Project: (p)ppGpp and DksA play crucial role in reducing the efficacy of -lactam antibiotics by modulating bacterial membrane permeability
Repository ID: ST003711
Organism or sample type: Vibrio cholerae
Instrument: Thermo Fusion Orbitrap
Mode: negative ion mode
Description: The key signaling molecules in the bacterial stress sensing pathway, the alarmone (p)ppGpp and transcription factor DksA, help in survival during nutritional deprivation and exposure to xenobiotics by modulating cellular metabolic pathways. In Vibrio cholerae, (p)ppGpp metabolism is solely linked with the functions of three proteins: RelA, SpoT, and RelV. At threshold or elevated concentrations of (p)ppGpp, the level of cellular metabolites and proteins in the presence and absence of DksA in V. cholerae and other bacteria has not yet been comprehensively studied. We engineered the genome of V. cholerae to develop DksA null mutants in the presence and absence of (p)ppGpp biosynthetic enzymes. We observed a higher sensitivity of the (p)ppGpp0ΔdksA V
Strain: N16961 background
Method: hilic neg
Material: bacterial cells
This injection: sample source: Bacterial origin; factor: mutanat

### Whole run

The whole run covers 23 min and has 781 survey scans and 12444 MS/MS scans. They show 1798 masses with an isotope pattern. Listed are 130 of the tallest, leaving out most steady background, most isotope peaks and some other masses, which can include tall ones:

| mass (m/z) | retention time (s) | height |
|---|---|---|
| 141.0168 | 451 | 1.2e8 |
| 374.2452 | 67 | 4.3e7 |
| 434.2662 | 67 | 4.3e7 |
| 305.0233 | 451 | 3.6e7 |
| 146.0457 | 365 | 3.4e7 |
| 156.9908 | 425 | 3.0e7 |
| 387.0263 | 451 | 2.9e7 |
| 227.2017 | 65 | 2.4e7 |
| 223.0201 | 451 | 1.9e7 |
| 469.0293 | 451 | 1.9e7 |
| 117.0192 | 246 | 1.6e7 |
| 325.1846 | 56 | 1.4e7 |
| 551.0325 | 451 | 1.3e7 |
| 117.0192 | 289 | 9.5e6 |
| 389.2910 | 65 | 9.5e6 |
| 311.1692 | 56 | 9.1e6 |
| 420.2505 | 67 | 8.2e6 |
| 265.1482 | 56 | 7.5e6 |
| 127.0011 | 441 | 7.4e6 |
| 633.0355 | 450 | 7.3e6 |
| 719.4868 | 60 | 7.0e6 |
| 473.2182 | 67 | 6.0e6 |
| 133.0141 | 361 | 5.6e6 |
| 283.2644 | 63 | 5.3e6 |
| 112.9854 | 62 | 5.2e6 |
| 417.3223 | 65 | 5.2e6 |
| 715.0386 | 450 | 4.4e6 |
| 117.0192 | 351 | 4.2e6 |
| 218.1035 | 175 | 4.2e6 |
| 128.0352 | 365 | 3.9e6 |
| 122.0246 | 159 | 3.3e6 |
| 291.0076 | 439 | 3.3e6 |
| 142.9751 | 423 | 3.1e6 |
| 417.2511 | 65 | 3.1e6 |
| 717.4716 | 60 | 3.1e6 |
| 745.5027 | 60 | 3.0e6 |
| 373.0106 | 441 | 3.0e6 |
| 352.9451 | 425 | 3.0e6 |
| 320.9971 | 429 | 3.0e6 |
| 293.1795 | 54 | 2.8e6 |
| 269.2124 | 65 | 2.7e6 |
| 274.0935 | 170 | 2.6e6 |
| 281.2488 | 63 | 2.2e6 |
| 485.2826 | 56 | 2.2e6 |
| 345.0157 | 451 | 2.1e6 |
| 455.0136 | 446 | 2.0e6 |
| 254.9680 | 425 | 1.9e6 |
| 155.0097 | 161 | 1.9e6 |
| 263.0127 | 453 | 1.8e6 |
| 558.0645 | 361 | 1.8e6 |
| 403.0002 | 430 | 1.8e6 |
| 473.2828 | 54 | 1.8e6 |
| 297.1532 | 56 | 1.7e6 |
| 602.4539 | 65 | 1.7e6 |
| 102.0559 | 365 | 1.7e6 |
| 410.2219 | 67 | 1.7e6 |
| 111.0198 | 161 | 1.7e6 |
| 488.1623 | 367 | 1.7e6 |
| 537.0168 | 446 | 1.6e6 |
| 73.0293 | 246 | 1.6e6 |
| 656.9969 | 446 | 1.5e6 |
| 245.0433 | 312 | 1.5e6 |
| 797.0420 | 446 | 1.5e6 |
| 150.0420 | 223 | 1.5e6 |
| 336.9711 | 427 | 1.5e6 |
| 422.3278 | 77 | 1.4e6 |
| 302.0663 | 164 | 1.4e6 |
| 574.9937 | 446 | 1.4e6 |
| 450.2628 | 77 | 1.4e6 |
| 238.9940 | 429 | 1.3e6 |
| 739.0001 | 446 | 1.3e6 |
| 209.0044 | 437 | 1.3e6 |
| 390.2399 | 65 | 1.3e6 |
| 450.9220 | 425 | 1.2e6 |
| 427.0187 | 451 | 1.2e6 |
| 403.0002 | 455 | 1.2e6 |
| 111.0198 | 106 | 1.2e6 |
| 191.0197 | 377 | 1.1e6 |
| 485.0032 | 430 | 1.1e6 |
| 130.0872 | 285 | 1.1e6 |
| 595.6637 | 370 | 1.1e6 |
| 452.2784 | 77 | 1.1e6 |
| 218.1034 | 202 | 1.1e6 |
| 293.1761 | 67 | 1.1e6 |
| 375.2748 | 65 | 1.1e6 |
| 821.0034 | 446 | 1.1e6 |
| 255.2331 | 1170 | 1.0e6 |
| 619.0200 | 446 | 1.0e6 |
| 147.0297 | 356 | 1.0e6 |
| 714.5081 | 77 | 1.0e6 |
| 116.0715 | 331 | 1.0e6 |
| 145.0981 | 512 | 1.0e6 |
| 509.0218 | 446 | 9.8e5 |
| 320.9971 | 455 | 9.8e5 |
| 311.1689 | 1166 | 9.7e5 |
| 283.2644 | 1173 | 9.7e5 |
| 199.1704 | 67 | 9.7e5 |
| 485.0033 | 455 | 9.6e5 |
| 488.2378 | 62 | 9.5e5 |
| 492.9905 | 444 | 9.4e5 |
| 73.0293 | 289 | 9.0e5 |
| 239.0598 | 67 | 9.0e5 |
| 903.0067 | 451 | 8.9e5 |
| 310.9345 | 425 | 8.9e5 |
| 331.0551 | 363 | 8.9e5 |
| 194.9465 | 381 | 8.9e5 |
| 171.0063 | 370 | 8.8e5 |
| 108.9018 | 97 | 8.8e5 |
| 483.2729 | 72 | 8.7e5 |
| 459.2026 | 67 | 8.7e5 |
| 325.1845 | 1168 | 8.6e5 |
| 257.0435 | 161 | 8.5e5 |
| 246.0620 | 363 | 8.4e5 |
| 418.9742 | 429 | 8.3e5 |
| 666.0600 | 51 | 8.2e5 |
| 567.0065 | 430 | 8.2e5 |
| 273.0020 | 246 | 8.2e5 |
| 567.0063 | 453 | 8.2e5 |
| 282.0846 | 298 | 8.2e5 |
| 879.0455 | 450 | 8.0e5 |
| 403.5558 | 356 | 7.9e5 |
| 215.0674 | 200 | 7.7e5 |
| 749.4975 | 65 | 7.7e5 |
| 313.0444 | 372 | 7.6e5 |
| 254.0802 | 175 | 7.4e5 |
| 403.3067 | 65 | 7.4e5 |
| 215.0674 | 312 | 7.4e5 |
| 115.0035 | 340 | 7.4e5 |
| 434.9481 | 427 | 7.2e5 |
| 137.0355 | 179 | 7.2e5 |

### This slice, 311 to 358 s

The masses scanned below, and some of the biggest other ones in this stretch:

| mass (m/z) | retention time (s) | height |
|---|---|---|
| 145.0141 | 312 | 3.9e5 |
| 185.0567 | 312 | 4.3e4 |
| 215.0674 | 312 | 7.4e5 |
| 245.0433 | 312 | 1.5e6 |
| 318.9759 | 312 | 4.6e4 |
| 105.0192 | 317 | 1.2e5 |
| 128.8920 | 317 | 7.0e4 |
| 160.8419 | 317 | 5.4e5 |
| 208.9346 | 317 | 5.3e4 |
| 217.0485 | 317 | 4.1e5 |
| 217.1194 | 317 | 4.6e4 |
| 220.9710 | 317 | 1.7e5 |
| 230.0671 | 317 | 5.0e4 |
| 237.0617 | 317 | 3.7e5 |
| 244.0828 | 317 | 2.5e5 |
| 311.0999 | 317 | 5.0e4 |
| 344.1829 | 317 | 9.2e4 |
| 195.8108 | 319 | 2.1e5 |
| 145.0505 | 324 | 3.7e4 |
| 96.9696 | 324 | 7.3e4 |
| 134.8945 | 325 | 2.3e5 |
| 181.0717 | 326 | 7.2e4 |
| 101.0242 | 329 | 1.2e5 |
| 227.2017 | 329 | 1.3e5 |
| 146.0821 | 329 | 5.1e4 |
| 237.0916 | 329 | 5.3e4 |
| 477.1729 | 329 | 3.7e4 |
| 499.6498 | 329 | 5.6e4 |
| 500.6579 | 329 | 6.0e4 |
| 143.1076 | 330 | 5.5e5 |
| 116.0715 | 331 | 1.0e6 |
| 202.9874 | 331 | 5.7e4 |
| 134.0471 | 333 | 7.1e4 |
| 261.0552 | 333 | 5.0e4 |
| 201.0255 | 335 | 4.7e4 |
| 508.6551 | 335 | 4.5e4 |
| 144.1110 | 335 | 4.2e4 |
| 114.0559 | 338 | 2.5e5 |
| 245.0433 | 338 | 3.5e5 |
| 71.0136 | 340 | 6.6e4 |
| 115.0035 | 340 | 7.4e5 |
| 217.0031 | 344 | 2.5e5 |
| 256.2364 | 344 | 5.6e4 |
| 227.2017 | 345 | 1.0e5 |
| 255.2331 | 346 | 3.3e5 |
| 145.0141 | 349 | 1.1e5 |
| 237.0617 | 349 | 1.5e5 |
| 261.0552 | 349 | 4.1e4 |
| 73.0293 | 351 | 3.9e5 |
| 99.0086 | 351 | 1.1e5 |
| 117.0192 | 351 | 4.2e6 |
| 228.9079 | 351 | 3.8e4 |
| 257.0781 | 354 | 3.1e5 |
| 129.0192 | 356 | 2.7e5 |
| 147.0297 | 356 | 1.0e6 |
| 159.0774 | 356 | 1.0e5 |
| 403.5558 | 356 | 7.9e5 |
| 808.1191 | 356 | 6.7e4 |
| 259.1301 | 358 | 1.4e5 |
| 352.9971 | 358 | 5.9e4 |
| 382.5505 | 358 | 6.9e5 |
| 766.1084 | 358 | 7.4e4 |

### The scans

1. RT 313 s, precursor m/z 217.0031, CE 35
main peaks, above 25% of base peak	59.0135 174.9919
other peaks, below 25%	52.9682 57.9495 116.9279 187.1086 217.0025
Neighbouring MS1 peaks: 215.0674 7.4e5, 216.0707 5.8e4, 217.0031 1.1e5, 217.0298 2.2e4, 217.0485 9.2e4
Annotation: Formula candidates: C4H11O6P2-, score 0.21. The spectrum may be mixed.

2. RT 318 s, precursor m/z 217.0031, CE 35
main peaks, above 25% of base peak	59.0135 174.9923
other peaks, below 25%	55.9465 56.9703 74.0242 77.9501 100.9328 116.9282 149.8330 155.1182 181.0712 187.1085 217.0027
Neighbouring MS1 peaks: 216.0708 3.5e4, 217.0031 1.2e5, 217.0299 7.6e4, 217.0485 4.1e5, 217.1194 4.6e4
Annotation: Formula candidates: C4H11O6P2-, score 0.12; C5H5N4O4S-, score 0.09. The spectrum may be mixed.

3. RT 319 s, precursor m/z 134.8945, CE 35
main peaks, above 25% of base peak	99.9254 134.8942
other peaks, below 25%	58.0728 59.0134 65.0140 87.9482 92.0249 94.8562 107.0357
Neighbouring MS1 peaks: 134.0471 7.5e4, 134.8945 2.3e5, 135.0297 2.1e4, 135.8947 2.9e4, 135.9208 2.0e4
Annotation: Unknown.

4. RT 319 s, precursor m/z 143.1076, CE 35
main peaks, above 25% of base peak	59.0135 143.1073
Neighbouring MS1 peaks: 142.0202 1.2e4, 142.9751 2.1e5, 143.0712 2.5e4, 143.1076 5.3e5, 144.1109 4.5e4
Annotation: C8H15O2-; most likely C8H16O2 as [M-H]-. No structure assigned. (p = 0.75).
Candidates for C8H16O2 [M-H]-, with the chance of each:
- Hexyl acetate, CCCCCCOC(C)=O: 0.25
- something else: 0.75
Annotated peaks:
- 143.1073 precursor
- 59.0135 C2H3O2- loss of C6H12

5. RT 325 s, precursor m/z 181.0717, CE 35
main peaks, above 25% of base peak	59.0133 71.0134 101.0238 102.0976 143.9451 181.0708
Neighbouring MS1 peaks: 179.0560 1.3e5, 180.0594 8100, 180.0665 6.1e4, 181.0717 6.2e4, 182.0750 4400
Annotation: C6H13O6-; most likely C6H14O6 as [M-H]-. No structure assigned. (p = 0.98). Likely class: Organooxygen compounds.
Candidates for C6H14O6 [M-H]-, with the chance of each:
- Mannitol, OCC(O)C(O)C(O)C(O)CO: 0.32
- 3-(hydroxymethyl)pentane-1,2,3,4,5-pentol, OCC(O)C(O)(CO)C(O)CO: 0.04
- 2-(hydroxymethyl)pentane-1,2,3,4,5-pentol, OCC(O)C(O)C(O)(CO)CO: 0.04
- something else: 0.60
Annotated peaks:
- 181.0708 precursor
- 101.0238 C4H5O3-
- 71.0134 C3H3O2-
- 59.0133 C2H3O2-

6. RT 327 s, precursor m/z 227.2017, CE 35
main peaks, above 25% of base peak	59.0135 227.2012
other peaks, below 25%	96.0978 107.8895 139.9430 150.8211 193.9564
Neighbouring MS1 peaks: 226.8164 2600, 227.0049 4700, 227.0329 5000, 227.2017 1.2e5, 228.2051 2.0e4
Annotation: Composition C14H27O2-; not identified further. (p = 0.99).
Annotated peaks:
- 227.2012 precursor
- 59.0135 C2H3O2-

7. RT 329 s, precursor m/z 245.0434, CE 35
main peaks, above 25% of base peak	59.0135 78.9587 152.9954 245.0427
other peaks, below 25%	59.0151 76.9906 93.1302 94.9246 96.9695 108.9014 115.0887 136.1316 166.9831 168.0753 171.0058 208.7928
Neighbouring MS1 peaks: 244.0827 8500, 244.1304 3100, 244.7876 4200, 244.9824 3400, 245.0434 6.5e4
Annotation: Composition C6H14O8P-; not identified further. (p = 0.97). Likely class: Organic phosphoric acids and derivatives.
Annotated peaks:
- 245.0427 precursor
- 171.0058 C3H8O6P- loss of C3H6O2
- 152.9954 C3H6O5P- loss of C3H8O3
- 96.9695 H2O4P-
- 78.9587 O3P-
- 59.0135 C2H3O2-

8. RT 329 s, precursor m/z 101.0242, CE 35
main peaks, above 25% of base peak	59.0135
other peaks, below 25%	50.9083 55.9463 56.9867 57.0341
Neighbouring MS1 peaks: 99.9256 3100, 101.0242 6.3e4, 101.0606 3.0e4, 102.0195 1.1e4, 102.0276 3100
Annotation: Composition C4H5O3-; not identified further. (p = 0.92).
Annotated peaks:
- 59.0135 C2H3O2- loss of C2H2O
- 57.0341 C3H5O- loss of CO2

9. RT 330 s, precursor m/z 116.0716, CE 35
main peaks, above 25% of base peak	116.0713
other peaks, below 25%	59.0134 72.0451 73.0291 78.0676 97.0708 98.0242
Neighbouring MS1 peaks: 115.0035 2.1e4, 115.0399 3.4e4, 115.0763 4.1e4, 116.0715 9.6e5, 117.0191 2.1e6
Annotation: C5H10NO2-; most likely C5H11NO2 as [M-H]-. No structure assigned. (p = 0.94).
Candidates for C5H11NO2 [M-H]-, with the chance of each:
- VALINE, CC(C)C(N)C(=O)O: 0.16
- something else: 0.84
Annotated peaks:
- 116.0713 precursor
- 73.0291 C3H5O2- loss of C2H5N
- 72.0451 C3H6NO- loss of C2H4O
- 59.0134 C2H3O2- loss of C3H7N

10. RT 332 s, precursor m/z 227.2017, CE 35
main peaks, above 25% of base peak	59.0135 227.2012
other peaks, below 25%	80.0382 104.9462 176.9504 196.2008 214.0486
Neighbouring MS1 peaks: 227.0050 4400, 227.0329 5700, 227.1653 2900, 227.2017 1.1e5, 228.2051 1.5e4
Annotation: Composition C14H27O2-; not identified further. (p = 1.00).
Annotated peaks:
- 227.2012 precursor
- 59.0135 C2H3O2-

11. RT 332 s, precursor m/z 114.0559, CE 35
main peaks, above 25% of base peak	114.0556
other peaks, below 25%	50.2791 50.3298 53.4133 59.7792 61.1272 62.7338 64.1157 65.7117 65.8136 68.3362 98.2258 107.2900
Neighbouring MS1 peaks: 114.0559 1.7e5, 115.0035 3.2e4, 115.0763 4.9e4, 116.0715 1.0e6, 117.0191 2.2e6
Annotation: Best ion formula, uncertain: C5H8NO2-. This scan alone may not settle the call.

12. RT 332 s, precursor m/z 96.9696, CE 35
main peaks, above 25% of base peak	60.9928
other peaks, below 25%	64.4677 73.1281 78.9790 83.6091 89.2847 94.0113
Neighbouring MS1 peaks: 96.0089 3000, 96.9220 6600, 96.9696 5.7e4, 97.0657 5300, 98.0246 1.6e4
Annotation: Best ion formula, uncertain: CH2ClO3-. This scan alone may not settle the call. (p = 0.88).
Candidates, with the chance of each:
- Carbonic acid, O=C(O)O as [M+Cl]-: 0.20
- chloromethanetriol, OC(O)(O)Cl as [M-H]-: 0.09
- something else: 0.71
Annotated peaks:
- 60.9928 CHO3- loss of HCl

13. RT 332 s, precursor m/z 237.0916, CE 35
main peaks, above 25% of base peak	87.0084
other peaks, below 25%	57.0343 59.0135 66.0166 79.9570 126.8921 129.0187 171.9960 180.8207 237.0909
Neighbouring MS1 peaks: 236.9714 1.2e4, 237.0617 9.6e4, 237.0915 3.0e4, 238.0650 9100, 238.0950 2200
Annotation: [M-H]- of C8H18N2O4S; best candidate, uncertain: 4-(2-Hydroxyethyl)-1-piperazineethanesulfonic acid, O=S(=O)(O)CCN1CCN(CCO)CC1. This scan alone may not settle the call. (p = 0.56) The spectrum may be mixed.
Candidates for C8H18N2O4S [M-H]-, with the chance of each:
- 4-(2-Hydroxyethyl)-1-piperazineethanesulfonic acid, O=S(=O)(O)CCN1CCN(CCO)CC1: 0.56
- something else: 0.44
Annotated peaks:
- 237.0909 precursor
- 129.0187 C5H5O4-
- 87.0084 C3H3O3-
- 59.0135 C2H3O2-
- 57.0343 C3H5O-

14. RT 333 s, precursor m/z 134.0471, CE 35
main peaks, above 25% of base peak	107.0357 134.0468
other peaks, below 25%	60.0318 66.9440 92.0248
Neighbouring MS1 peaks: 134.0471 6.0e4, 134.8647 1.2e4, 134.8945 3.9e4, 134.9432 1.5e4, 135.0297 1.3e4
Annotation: Composition C5H4N5-; not identified further. (p = 1.00).
Annotated peaks:
- 134.0468 precursor
- 107.0357 C4H3N4- loss of HCN
- 92.0248 C4H2N3- loss of CH2N2

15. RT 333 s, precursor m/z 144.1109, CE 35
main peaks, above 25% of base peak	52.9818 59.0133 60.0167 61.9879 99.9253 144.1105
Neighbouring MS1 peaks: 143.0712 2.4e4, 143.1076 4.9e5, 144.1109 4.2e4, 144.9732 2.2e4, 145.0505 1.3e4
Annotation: Composition C8H15O2-; not identified further. What was isolated is the M+1 isotope of that ion.

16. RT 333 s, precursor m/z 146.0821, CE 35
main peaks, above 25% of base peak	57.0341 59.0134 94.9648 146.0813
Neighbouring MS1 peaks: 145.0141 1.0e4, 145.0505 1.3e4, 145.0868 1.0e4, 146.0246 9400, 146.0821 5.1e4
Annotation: C6H12NO3-; most likely C6H13NO3 as [M-H]-. No structure assigned. (p = 0.88).
Annotated peaks:
- 146.0813 precursor
- 59.0134 C2H3O2- loss of C4H9NO
- 57.0341 C3H5O- loss of C3H7NO2

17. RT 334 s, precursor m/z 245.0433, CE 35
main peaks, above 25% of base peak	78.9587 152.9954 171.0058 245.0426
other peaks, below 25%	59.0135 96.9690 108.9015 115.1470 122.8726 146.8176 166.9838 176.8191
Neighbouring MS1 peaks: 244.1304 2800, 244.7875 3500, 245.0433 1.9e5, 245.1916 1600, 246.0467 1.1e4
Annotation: Composition C6H14O8P-; not identified further. (p = 1.00).
Annotated peaks:
- 245.0426 precursor
- 171.0058 C3H8O6P- loss of C3H6O2
- 152.9954 C3H6O5P- loss of C3H8O3
- 96.9690 H2O4P-
- 78.9587 O3P-
- 59.0135 C2H3O2-

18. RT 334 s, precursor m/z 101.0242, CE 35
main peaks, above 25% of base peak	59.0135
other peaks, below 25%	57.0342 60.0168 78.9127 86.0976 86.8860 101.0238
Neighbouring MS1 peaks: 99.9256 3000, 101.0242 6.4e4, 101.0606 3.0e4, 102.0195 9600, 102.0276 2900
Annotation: C4H5O3-; most likely C4H6O3 as [M-H]-. No structure assigned. (p = 0.92).
Candidates for C4H6O3 [M-H]-, with the chance of each:
- 3-hydroxybut-3-enoic Acid, C=C(O)CC(=O)O: 0.13
- something else: 0.87
Annotated peaks:
- 101.0238 precursor
- 59.0135 C2H3O2- loss of C2H2O
- 57.0342 C3H5O- loss of CO2

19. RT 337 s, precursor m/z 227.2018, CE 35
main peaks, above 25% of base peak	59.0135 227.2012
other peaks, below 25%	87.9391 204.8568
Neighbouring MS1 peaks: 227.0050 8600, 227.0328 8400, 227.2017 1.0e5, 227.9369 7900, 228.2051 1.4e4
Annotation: Composition C14H27O2-; not identified further. (p = 1.00).
Annotated peaks:
- 227.2012 precursor
- 59.0135 C2H3O2-

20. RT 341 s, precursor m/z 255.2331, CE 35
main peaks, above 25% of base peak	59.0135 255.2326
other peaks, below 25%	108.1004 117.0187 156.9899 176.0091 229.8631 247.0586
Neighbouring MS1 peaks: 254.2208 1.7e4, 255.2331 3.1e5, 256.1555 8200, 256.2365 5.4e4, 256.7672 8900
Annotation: Composition C16H31O2-; not identified further. (p = 0.95).
Candidates for C16H32O2 [M-H]-, with the chance of each:
- tetradecan-2-yl acetate, CCCCCCCCCCCCC(C)OC(C)=O: 0.08
- tetradecan-7-yl acetate, CCCCCCCC(CCCCCC)OC(C)=O: 0.05
- Tetradecyl acetate, CCCCCCCCCCCCCCOC(C)=O: 0.05
- tetradecan-6-yl acetate, CCCCCCCCC(CCCCC)OC(C)=O: 0.04
- something else: 0.78
Annotated peaks:
- 255.2326 precursor
- 59.0135 C2H3O2-

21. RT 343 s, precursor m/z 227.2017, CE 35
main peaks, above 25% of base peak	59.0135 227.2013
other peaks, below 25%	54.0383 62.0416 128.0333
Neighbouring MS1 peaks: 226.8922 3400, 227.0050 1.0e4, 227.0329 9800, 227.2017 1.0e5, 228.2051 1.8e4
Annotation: Composition C14H27O2-; not identified further. (p = 1.00).
Annotated peaks:
- 227.2013 precursor
- 59.0135 C2H3O2-

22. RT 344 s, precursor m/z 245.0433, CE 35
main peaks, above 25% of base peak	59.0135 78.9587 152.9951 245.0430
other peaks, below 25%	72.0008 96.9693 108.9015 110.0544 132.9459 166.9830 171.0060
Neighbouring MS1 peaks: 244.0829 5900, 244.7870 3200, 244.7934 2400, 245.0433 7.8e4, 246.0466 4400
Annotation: Composition C6H14O8P-; not identified further. (p = 0.97). Likely class: Organic phosphoric acids and derivatives.
Annotated peaks:
- 245.0430 precursor
- 171.0060 C3H8O6P- loss of C3H6O2
- 152.9951 C3H6O5P- loss of C3H8O3
- 96.9693 H2O4P-
- 78.9587 O3P-
- 59.0135 C2H3O2-

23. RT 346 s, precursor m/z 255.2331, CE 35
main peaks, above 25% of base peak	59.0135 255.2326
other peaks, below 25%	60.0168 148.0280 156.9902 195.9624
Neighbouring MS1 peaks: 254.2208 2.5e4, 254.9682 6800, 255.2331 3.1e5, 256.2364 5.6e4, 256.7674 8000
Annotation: C16H31O2-; most likely C16H32O2 as [M-H]-. No structure assigned. (p = 0.94). Likely class: Fatty Acyls.
Annotated peaks:
- 255.2326 precursor
- 59.0135 C2H3O2-

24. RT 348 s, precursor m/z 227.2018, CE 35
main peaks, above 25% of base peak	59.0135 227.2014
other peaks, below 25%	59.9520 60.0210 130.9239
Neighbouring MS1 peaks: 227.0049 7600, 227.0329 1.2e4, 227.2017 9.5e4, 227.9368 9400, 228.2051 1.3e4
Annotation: Composition C14H27O2-; not identified further. (p = 1.00).
Annotated peaks:
- 227.2014 precursor
- 59.0135 C2H3O2-

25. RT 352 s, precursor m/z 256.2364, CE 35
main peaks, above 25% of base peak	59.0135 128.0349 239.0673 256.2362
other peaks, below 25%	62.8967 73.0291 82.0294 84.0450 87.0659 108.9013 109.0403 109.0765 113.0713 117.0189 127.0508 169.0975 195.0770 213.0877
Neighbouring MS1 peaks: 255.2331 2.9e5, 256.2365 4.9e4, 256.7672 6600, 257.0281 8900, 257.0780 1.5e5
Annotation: Composition C16H31O2-; not identified further. What was isolated is the M+1 isotope of that ion.

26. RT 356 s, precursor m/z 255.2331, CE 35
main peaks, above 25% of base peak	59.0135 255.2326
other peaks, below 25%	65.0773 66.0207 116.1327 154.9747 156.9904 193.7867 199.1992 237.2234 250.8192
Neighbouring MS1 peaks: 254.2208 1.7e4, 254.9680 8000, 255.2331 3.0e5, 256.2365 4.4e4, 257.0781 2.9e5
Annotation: Composition C16H31O2-; not identified further. Possibly formed in the source. (p = 0.97).
Annotated peaks:
- 255.2326 precursor
- 59.0135 C2H3O2-

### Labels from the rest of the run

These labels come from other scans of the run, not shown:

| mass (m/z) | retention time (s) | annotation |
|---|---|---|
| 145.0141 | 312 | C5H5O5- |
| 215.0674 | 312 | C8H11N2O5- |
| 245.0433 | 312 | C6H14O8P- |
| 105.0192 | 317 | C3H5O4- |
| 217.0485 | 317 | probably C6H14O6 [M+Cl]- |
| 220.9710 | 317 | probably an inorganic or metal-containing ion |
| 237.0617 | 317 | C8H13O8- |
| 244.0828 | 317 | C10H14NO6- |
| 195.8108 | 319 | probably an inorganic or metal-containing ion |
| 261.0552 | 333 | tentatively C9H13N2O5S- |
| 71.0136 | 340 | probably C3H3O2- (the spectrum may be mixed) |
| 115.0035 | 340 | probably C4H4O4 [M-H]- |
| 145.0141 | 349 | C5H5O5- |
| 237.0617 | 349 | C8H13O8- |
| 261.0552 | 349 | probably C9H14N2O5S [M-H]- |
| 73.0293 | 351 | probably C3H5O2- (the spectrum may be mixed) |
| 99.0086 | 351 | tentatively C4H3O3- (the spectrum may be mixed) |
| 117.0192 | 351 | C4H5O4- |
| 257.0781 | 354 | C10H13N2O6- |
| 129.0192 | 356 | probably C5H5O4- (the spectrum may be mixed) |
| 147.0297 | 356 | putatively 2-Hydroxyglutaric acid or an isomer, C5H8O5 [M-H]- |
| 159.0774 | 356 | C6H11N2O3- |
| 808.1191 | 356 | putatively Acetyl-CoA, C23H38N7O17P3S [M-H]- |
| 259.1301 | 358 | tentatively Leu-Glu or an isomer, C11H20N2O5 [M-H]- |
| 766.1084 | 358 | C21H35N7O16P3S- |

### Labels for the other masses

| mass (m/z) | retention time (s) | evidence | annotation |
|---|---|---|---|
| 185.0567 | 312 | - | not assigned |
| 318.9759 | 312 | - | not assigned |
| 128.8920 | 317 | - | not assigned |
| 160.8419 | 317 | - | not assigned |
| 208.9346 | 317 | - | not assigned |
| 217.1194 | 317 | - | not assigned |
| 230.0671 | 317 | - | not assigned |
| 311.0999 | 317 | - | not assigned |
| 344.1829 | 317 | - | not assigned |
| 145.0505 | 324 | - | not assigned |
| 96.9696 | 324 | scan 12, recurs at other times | tentatively CH2ClO3- (perhaps background, or a peak's tail) |
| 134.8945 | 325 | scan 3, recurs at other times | not assigned (perhaps background, or a peak's tail) |
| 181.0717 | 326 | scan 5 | probably C6H14O6 [M-H]- |
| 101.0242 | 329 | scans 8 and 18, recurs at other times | probably C4H6O3 [M-H]- (perhaps background, or a peak's tail) |
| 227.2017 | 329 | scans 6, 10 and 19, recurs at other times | C14H27O2- (perhaps background, or a peak's tail) |
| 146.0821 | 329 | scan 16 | probably C6H13NO3 [M-H]- |
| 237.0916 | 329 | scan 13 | tentatively 4-(2-Hydroxyethyl)-1-piperazineethanesulfonic acid, C8H18N2O4S [M-H]- (the spectrum may be mixed), usually a lab contaminant |
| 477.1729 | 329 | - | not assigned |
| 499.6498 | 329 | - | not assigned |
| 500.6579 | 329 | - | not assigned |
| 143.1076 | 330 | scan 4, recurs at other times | probably C8H16O2 [M-H]- (perhaps background, or a peak's tail) |
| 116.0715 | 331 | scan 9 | probably C5H11NO2 [M-H]- |
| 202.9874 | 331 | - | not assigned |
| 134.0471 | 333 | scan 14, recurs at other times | C5H4N5- (perhaps background, or a peak's tail) |
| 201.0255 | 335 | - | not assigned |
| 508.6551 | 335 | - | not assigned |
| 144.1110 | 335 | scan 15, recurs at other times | perhaps an isotope peak of C8H15O2- (perhaps background, or a peak's tail) |
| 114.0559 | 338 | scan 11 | tentatively C5H8NO2- |
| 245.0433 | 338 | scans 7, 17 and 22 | C6H14O8P- |
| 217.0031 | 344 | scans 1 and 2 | not assigned |
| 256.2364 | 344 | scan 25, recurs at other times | perhaps an isotope peak of C16H31O2- (perhaps background, or a peak's tail) |
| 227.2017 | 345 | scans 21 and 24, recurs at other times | C14H27O2- (perhaps background, or a peak's tail) |
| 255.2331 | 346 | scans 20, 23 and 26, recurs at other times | probably C16H32O2 [M-H]- (perhaps background, or a peak's tail) |
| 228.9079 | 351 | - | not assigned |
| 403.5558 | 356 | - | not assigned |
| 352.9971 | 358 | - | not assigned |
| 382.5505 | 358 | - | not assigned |